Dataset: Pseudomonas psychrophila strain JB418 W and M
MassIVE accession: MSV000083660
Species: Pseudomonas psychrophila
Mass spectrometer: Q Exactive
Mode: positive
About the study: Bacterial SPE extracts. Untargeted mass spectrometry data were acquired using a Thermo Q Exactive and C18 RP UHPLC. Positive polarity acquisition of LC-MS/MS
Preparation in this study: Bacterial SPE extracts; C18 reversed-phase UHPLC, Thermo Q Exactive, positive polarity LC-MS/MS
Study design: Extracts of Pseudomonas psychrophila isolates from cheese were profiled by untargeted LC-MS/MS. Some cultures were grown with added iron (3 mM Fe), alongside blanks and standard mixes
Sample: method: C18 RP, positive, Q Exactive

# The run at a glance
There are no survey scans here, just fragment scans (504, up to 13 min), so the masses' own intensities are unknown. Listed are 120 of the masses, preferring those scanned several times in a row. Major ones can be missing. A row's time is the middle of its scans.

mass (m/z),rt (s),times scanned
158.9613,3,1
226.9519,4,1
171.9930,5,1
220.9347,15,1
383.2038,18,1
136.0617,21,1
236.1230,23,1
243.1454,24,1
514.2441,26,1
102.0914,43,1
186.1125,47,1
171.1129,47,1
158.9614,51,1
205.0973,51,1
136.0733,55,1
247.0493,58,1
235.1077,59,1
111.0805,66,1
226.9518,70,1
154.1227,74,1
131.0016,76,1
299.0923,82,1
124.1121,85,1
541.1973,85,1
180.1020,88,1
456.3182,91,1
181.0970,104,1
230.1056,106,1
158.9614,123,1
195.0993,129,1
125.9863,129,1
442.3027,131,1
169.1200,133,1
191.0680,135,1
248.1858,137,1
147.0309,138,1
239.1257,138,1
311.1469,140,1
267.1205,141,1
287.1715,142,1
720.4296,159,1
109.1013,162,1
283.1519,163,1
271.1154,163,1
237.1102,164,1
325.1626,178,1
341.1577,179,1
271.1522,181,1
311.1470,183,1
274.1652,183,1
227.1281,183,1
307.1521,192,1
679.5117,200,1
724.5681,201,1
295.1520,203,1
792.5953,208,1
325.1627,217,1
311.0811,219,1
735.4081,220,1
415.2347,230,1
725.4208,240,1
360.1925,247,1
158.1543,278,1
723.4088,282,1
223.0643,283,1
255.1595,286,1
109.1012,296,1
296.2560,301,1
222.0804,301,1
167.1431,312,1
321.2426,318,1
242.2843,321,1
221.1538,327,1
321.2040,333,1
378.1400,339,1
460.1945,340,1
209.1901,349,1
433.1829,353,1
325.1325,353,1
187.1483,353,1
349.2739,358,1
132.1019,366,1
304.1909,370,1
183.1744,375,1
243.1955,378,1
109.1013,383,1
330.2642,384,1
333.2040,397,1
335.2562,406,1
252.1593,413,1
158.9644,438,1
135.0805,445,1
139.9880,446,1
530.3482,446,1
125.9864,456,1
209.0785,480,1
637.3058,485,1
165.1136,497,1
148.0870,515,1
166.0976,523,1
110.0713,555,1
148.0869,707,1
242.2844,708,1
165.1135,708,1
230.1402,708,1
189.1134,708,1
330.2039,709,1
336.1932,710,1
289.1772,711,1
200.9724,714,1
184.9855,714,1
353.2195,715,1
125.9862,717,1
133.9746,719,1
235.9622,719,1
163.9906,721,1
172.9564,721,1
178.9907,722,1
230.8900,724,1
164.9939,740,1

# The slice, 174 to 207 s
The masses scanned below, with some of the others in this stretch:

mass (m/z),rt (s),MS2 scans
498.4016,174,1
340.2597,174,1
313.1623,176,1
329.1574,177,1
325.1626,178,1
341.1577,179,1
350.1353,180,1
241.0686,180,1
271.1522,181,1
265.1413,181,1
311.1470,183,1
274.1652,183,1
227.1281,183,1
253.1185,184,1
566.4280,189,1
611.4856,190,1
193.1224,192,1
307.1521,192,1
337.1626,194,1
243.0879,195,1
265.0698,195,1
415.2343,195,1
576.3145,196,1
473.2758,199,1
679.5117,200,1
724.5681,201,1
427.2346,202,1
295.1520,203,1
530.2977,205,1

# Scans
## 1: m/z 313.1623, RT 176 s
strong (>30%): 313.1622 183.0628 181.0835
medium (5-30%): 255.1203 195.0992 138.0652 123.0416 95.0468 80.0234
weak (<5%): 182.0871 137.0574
Ion C14H26NaO6+, likely [M+Na]+ of C14H26O6; structure open. Confidence 0.89.
Assigned peaks:
- m/z 313.1622 precursor
- m/z 255.1203 C11H20NaO5+ (C3H6O lost)
- m/z 195.0992 C9H16NaO3+
- m/z 183.0628 C7H12NaO4+
- m/z 181.0835 C8H14NaO3+
- m/z 137.0574 C6H10NaO2+
- m/z 123.0416 C5H8NaO2+
- m/z 95.0468 C4H8NaO+

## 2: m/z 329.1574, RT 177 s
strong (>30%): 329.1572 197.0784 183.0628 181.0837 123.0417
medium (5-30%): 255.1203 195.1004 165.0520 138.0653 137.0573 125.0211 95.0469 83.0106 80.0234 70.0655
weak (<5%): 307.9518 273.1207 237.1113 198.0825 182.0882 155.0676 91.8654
Ion C14H26NaO7+, likely [M+Na]+ of C14H26O7; structure open. Confidence 0.80.
Assigned peaks:
- m/z 329.1572 precursor
- m/z 255.1203 C11H20NaO5+ (C3H6O2 lost)
- m/z 197.0784 C8H14NaO4+
- m/z 183.0628 C7H12NaO4+
- m/z 181.0837 C8H14NaO3+
- m/z 165.0520 C7H10NaO3+
- m/z 137.0573 C6H10NaO2+
- m/z 125.0211 C4H6NaO3+
- m/z 123.0417 C5H8NaO2+
- m/z 95.0469 C4H8NaO+
- m/z 83.0106 C2H4NaO2+

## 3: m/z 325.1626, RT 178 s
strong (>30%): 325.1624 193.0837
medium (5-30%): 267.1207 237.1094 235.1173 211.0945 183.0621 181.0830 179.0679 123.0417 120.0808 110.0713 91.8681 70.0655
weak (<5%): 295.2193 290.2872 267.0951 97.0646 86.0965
Small ions: 120.0808 C8H10N+, 110.0713 C5H8N3+, 97.0646 C6H9O+, 86.0965 C5H12N+, 70.0655 C4H8N+. Formula: undetermined. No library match.

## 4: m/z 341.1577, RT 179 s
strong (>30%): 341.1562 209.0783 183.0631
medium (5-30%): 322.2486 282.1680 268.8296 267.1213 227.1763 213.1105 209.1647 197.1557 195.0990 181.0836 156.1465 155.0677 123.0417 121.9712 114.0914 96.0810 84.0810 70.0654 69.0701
Small ions: 114.0914 C6H12NO+, 96.0810 C6H10N+, 84.0810 C5H10N+, 70.0654 C4H8N+, 69.0701 C5H9+. Formula: undetermined. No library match.

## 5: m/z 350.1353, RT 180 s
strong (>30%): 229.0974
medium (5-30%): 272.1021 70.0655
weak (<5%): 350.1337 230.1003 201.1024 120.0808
Small ions: 70.0655 C4H8N+. Candidate ion formulas, none certain: C16H20N3O6+ 0.31. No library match.

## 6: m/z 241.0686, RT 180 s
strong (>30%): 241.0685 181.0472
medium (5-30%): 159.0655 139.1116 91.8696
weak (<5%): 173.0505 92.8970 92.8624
Tentatively triacetin, CC(=O)OCC(COC(C)=O)OC(C)=O (C9H14O6, [M+Na]+). Confidence 0.62.
Chance of each structure for C9H14O6 [M+Na]+:
- triacetin, CC(=O)OCC(COC(C)=O)OC(C)=O, p=0.62
- dimethyl 3-acetyloxypentanedioate, COC(=O)CC(CC(=O)OC)OC(C)=O, p=0.06
- none of these, p=0.32
Assigned peaks:
- m/z 241.0685 precursor
- m/z 181.0472 C7H10NaO4+ (C2H4O2 lost)
- m/z 159.0655 C7H11O4+ (C2H3NaO2 lost)

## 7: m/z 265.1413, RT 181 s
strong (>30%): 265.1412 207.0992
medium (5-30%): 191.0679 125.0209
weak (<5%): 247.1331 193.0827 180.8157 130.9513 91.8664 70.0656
Tentative composition C13H22NaO4+. Confidence 0.71.
Assigned peaks:
- m/z 265.1412 precursor
- m/z 207.0992 C10H16NaO3+ (C3H6O lost)
- m/z 191.0679 C9H12NaO3+ (C4H10O lost)
- m/z 125.0209 C4H6NaO3+

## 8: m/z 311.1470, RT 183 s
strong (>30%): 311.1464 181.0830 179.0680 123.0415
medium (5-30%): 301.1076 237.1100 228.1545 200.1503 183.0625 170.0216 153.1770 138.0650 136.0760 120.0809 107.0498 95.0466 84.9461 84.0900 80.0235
Small ions: 136.0760 C8H10NO+, 120.0809 C8H10N+. Formula: undetermined. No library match.

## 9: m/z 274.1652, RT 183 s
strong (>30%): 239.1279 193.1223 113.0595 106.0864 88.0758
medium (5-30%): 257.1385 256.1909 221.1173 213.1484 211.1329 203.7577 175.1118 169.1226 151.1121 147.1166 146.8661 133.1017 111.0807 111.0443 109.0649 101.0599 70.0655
Tentative composition C13H24NO5+. Confidence 0.86.
Assigned peaks:
- m/z 257.1385 C13H21O5+ (NH3 lost)
- m/z 239.1279 C13H19O4+ (H2O + NH3 lost)
- m/z 221.1173 C13H17O3+ (2 H2O + NH3 lost)
- m/z 213.1484 C12H21O3+ (CH3NO2 lost)
- m/z 211.1329 C12H19O3+ (CH5NO2 lost)
- m/z 193.1223 C12H17O2+
- m/z 175.1118 C12H15O+
- m/z 169.1226 C10H17O2+
- m/z 151.1121 C10H15O+
- m/z 147.1166 C11H15+
- m/z 133.1017 C10H13+
- m/z 113.0595 C6H9O2+
- m/z 111.0807 C7H11O+
- m/z 111.0443 C6H7O2+
- m/z 109.0649 C7H9O+
- m/z 106.0864 C4H12NO2+
- m/z 101.0599 C5H9O2+
- m/z 88.0758 C4H10NO+
- m/z 70.0655 C4H8N+

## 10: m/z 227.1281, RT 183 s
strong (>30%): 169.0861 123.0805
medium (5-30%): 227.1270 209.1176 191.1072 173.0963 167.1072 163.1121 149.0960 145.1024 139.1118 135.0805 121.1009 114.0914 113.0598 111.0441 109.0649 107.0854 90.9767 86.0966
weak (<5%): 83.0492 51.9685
Neutral losses: 2 H2O to 191.1072, C2H4O2 to 167.1072, CH2O2 + H2O to 163.1121. Small ions: 169.0861 C9H13O3+, 167.1072 C10H15O2+, 163.1121 C11H15O+, 149.0960 C10H13O+, 139.1118 C9H15O+, 135.0805 C9H11O+, 123.0805 C8H11O+, 121.1009 C9H13+, 113.0598 C6H9O2+, 111.0441 C6H7O2+, 109.0649 C7H9O+, 107.0854 C8H11+, 86.0966 C5H12N+. Formula: undetermined. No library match.

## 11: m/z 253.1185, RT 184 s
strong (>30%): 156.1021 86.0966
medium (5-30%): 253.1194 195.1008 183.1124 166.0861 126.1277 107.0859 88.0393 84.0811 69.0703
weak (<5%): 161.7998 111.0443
Ion formula C12H17N2O4+; adduct and structure open. Confidence 0.98.
Assigned peaks:
- m/z 253.1194 precursor
- m/z 195.1008 C11H15O3+ (CH2N2O lost)
- m/z 183.1124 C9H15N2O2+ (C3H2O2 lost)
- m/z 166.0861 C9H12NO2+ (C3H5NO2 lost)
- m/z 156.1021 C8H14NO2+ (C4H3NO2 lost)
- m/z 111.0443 C6H7O2+
- m/z 107.0859 C8H11+
- m/z 88.0393 C3H6NO2+
- m/z 86.0966 C5H12N+
- m/z 84.0811 C5H10N+
- m/z 69.0703 C5H9+

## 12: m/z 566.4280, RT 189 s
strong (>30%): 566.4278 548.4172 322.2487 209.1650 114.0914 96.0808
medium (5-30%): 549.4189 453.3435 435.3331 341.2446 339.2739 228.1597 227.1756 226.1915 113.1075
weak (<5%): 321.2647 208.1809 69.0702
Tentative composition C30H56N5O5+. Confidence 0.87.
Assigned peaks:
- m/z 566.4278 precursor
- m/z 548.4172 C30H54N5O4+ (H2O lost)
- m/z 453.3435 C24H45N4O4+
- m/z 435.3331 C24H43N4O3+
- m/z 341.2446 C18H33N2O4+
- m/z 322.2487 C18H32N3O2+
- m/z 228.1597 C12H22NO3+
- m/z 227.1756 C12H23N2O2+
- m/z 226.1915 C12H24N3O+
- m/z 209.1650 C12H21N2O+
- m/z 114.0914 C6H12NO+
- m/z 113.1075 C6H13N2+
- m/z 96.0808 C6H10N+
- m/z 69.0702 C5H9+

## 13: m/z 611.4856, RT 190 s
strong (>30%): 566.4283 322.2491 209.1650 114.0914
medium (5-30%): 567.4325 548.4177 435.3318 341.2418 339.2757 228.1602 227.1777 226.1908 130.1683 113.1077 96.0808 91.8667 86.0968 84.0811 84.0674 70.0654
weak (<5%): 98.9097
Neutral losses: C2H7N to 566.4283. Small ions: 114.0914 C6H12NO+, 113.1077 C6H13N2+, 96.0808 C6H10N+, 86.0968 C5H12N+, 84.0811 C5H10N+, 70.0654 C4H8N+. Candidate ion formulas, none certain: C32H63N6O5+ 0.13. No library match.

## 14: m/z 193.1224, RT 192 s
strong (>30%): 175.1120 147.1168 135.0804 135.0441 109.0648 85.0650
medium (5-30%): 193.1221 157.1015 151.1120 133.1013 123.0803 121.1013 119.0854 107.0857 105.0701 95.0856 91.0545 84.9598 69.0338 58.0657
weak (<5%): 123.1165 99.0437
Ion formula C12H17O2+; adduct and structure open. Confidence 1.00.
Assigned peaks:
- m/z 193.1221 precursor
- m/z 175.1120 C12H15O+ (H2O lost)
- m/z 157.1015 C12H13+ (2 H2O lost)
- m/z 151.1120 C10H15O+ (C2H2O lost)
- m/z 147.1168 C11H15+ (CH2O2 lost)
- m/z 135.0804 C9H11O+ (C3H6O lost)
- m/z 135.0441 C8H7O2+ (C4H10 lost)
- m/z 133.1013 C10H13+ (C2H4O2 lost)
- m/z 123.1165 C9H15+ (C3H2O2 lost)
- m/z 123.0803 C8H11O+ (C4H6O lost)
- m/z 121.1013 C9H13+ (C3H4O2 lost)
- m/z 119.0854 C9H11+ (C3H6O2 lost)
- m/z 109.0648 C7H9O+ (C5H8O lost)
- m/z 107.0857 C8H11+ (C4H6O2 lost)
- m/z 105.0701 C8H9+ (C4H8O2 lost)
- m/z 99.0437 C5H7O2+ (C7H10 lost)
- m/z 95.0856 C7H11+ (C5H6O2 lost)
- m/z 91.0545 C7H7+
- m/z 85.0650 C5H9O+
- m/z 69.0338 C4H5O+

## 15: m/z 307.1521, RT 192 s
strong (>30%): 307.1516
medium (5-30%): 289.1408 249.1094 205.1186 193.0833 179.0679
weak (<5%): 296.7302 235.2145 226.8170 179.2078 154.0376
Tentative composition C15H24NaO5+. Confidence 0.65.
Assigned peaks:
- m/z 307.1516 precursor
- m/z 289.1408 C15H22NaO4+ (H2O lost)
- m/z 249.1094 C12H18NaO4+ (C3H6O lost)
- m/z 193.0833 C9H14NaO3+
- m/z 179.0679 C8H12NaO3+

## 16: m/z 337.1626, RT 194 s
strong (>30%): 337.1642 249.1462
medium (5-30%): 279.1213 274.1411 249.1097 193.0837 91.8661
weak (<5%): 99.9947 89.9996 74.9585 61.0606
Candidate ion formulas, none certain: C16H26NaO6+ 0.11. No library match.

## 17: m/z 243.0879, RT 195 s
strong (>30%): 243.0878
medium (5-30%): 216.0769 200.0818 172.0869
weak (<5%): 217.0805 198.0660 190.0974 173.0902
Level 2: lumichrome | C12H10N4O2 | [M+H]+ | Cc1cc2nc3[nH]c(=O)[nH]c(=O)c3nc2cc1C.
Assigned peaks:
- m/z 243.0878 precursor
- m/z 216.0769 C11H10N3O2+ (HCN lost)
- m/z 200.0818 C11H10N3O+ (HNCO lost)
- m/z 198.0660 C11H8N3O+ (CH3NO lost)
- m/z 172.0869 C10H10N3+ (C2HNO2 lost)

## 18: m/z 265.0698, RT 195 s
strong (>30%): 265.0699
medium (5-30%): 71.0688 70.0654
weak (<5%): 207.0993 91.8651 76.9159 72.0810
Appears at about the same time as scan 17, and together they fit one molecule, C12H10N4O2, as [M+H]+ there and [M+Na]+ here. That would make the ion C12H10N4NaO2+.

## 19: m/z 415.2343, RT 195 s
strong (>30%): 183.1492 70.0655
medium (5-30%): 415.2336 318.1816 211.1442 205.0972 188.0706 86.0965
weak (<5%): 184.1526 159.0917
Ion C22H31N4O4+, likely [M+H]+ of C22H30N4O4; structure open. Confidence 1.00.
Chance of each structure for C22H30N4O4 [M+H]+:
- CC(C)CC(NC(=O)C1CCCN1)C(=O)NC(Cc1c[nH]c2ccccc12)C(=O)O, p=0.23
- CCC(C)C(NC(=O)C1CCCN1)C(=O)NC(Cc1c[nH]c2ccccc12)C(=O)O, p=0.10
- none of these, p=0.67
Assigned peaks:
- m/z 415.2336 precursor
- m/z 318.1816 C17H24N3O3+ (C5H7NO lost)
- m/z 211.1442 C11H19N2O2+
- m/z 205.0972 C11H13N2O2+
- m/z 188.0706 C11H10NO2+
- m/z 183.1492 C10H19N2O+
- m/z 159.0917 C10H11N2+
- m/z 86.0965 C5H12N+
- m/z 70.0655 C4H8N+

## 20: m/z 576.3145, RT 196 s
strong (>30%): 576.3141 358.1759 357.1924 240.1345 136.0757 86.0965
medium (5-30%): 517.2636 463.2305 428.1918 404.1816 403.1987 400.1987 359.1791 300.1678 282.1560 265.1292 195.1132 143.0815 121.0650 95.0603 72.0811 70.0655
Ion C27H42N7O7+, likely [M+H]+ of C27H41N7O7; structure open. Confidence 0.91.
Assigned peaks:
- m/z 576.3141 precursor
- m/z 463.2305 C21H31N6O6+
- m/z 404.1816 C20H26N3O6+
- m/z 403.1987 C20H27N4O5+
- m/z 400.1987 C20H26N5O4+
- m/z 358.1759 C19H24N3O4+
- m/z 357.1924 C19H25N4O3+
- m/z 300.1678 C12H22N5O4+
- m/z 282.1560 C12H20N5O3+
- m/z 240.1345 C11H18N3O3+
- m/z 195.1132 C10H15N2O2+
- m/z 143.0815 C6H11N2O2+
- m/z 136.0757 C8H10NO+
- m/z 121.0650 C8H9O+
- m/z 95.0603 C5H7N2+
- m/z 86.0965 C5H12N+
- m/z 72.0811 C4H10N+
- m/z 70.0655 C4H8N+

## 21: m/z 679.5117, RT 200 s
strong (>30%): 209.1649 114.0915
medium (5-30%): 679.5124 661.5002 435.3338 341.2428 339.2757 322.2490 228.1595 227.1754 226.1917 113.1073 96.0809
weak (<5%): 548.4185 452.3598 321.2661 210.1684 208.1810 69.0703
Tentatively O=C1CCCCCNC(=O)CCCCCNC(=O)CCCCCNC(=O)CCCCCNC(=O)CCCCCNC(=O)CCCCCN1 (C36H66N6O6, [M+H]+). This scan alone may not settle the call. Confidence 0.69.
Chance of each structure for C36H66N6O6 [M+H]+:
- O=C1CCCCCNC(=O)CCCCCNC(=O)CCCCCNC(=O)CCCCCNC(=O)CCCCCNC(=O)CCCCCN1, p=0.69
- none of these, p=0.31
Assigned peaks:
- m/z 679.5124 precursor
- m/z 661.5002 C36H65N6O5+ (H2O lost)
- m/z 548.4185 C30H54N5O4+
- m/z 435.3338 C24H43N4O3+
- m/z 339.2757 C18H35N4O2+
- m/z 322.2490 C18H32N3O2+
- m/z 228.1595 C12H22NO3+
- m/z 227.1754 C12H23N2O2+
- m/z 226.1917 C12H24N3O+
- m/z 209.1649 C12H21N2O+
- m/z 114.0915 C6H12NO+
- m/z 113.1073 C6H13N2+
- m/z 96.0809 C6H10N+

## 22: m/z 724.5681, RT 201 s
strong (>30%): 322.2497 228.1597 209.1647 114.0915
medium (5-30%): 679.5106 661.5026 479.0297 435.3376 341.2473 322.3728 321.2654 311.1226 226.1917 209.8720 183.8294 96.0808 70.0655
Neutral losses: C2H7N to 679.5106. Small ions: 114.0915 C6H12NO+, 96.0808 C6H10N+, 70.0655 C4H8N+. Formula: undetermined. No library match.

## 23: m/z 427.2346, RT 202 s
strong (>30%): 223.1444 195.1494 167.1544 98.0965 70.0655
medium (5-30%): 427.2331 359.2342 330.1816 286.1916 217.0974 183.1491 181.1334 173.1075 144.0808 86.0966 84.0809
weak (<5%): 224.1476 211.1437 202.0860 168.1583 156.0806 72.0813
Ion C23H31N4O4+, likely [M+H]+ of C23H30N4O4; structure open. Confidence 0.72.
Assigned peaks:
- m/z 427.2331 precursor
- m/z 359.2342 C21H31N2O3+ (C2N2O lost)
- m/z 330.1816 C18H24N3O3+ (C5H7NO lost)
- m/z 286.1916 C17H24N3O+
- m/z 223.1444 C12H19N2O2+
- m/z 217.0974 C12H13N2O2+
- m/z 211.1437 C11H19N2O2+
- m/z 202.0860 C12H12NO2+
- m/z 195.1494 C11H19N2O+
- m/z 183.1491 C10H19N2O+
- m/z 181.1334 C10H17N2O+
- m/z 173.1075 C11H13N2+
- m/z 167.1544 C10H19N2+
- m/z 144.0808 C10H10N+
- m/z 98.0965 C6H12N+
- m/z 86.0966 C5H12N+
- m/z 84.0809 C5H10N+
- m/z 70.0655 C4H8N+

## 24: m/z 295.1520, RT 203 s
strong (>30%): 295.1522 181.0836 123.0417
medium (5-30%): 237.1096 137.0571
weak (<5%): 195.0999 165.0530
Tentative composition C14H24NaO5+. Confidence 0.75.
Assigned peaks:
- m/z 295.1522 precursor
- m/z 237.1096 C11H18NaO4+ (C3H6O lost)
- m/z 181.0836 C8H14NaO3+
- m/z 137.0571 C6H10NaO2+
- m/z 123.0417 C5H8NaO2+

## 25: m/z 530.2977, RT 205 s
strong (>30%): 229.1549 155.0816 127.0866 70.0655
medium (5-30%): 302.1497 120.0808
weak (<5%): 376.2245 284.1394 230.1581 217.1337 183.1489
Ion C27H40N5O6+, likely [M+H]+ of C27H39N5O6; structure open. Confidence 1.00. Likely class: Polypeptides.
Chance of each structure for C27H39N5O6 [M+H]+:
- CCC(C)C(NC(=O)C1CCCN1C(=O)C(Cc1ccccc1)NC(=O)C1CCCN1C(=O)CN)C(=O)O, p=0.49
- CC(C)CC(NC(=O)C1CCCN1C(=O)C(Cc1ccccc1)NC(=O)C1CCCN1C(=O)CN)C(=O)O, p=0.21
- none of these, p=0.30
Assigned peaks:
- m/z 302.1497 C16H20N3O3+
- m/z 229.1549 C11H21N2O3+
- m/z 155.0816 C7H11N2O2+
- m/z 127.0866 C6H11N2O+
- m/z 120.0808 C8H10N+
- m/z 70.0655 C4H8N+

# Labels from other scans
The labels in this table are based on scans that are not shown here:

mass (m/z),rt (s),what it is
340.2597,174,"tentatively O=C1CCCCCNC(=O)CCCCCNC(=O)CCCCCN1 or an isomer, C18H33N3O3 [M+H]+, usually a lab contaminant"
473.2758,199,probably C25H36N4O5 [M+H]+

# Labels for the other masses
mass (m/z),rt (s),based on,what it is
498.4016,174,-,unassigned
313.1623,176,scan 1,probably C14H26O6 [M+Na]+
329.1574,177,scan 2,probably C14H26O7 [M+Na]+
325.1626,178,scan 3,unassigned
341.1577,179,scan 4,unassigned
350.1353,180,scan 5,unassigned
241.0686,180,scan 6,"tentatively triacetin, C9H14O6 [M+Na]+"
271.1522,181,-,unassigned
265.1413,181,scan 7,tentatively C13H22NaO4+
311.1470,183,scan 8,unassigned
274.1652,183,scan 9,tentatively C13H24NO5+
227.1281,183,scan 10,unassigned
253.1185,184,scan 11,C12H17N2O4+
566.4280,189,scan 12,tentatively C30H56N5O5+
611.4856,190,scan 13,unassigned
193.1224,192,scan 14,C12H17O2+
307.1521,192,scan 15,tentatively C15H24NaO5+
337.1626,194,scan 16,unassigned
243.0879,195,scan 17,"putatively lumichrome, C12H10N4O2 [M+H]+"
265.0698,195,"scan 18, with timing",probably [M+Na]+ of the molecule that gives 243.0879 (putatively lumichrome)
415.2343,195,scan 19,probably C22H30N4O4 [M+H]+
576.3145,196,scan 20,probably C27H41N7O7 [M+H]+
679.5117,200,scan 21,"tentatively O=C1CCCCCNC(=O)CCCCCNC(=O)CCCCCNC(=O)CCCCCNC(=O)CCCCCNC(=O)CCCCCN1, C36H66N6O6 [M+H]+, usually a lab contaminant"
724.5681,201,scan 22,unassigned
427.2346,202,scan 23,probably C23H30N4O4 [M+H]+
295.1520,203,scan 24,tentatively C14H24NaO5+
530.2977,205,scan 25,probably C27H39N5O6 [M+H]+

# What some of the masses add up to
- At 195 s, 2 masses probably come from one molecule, putatively lumichrome (C12H10N4O2): 243.0879 [M+H]+ and 265.0698 [M+Na]+.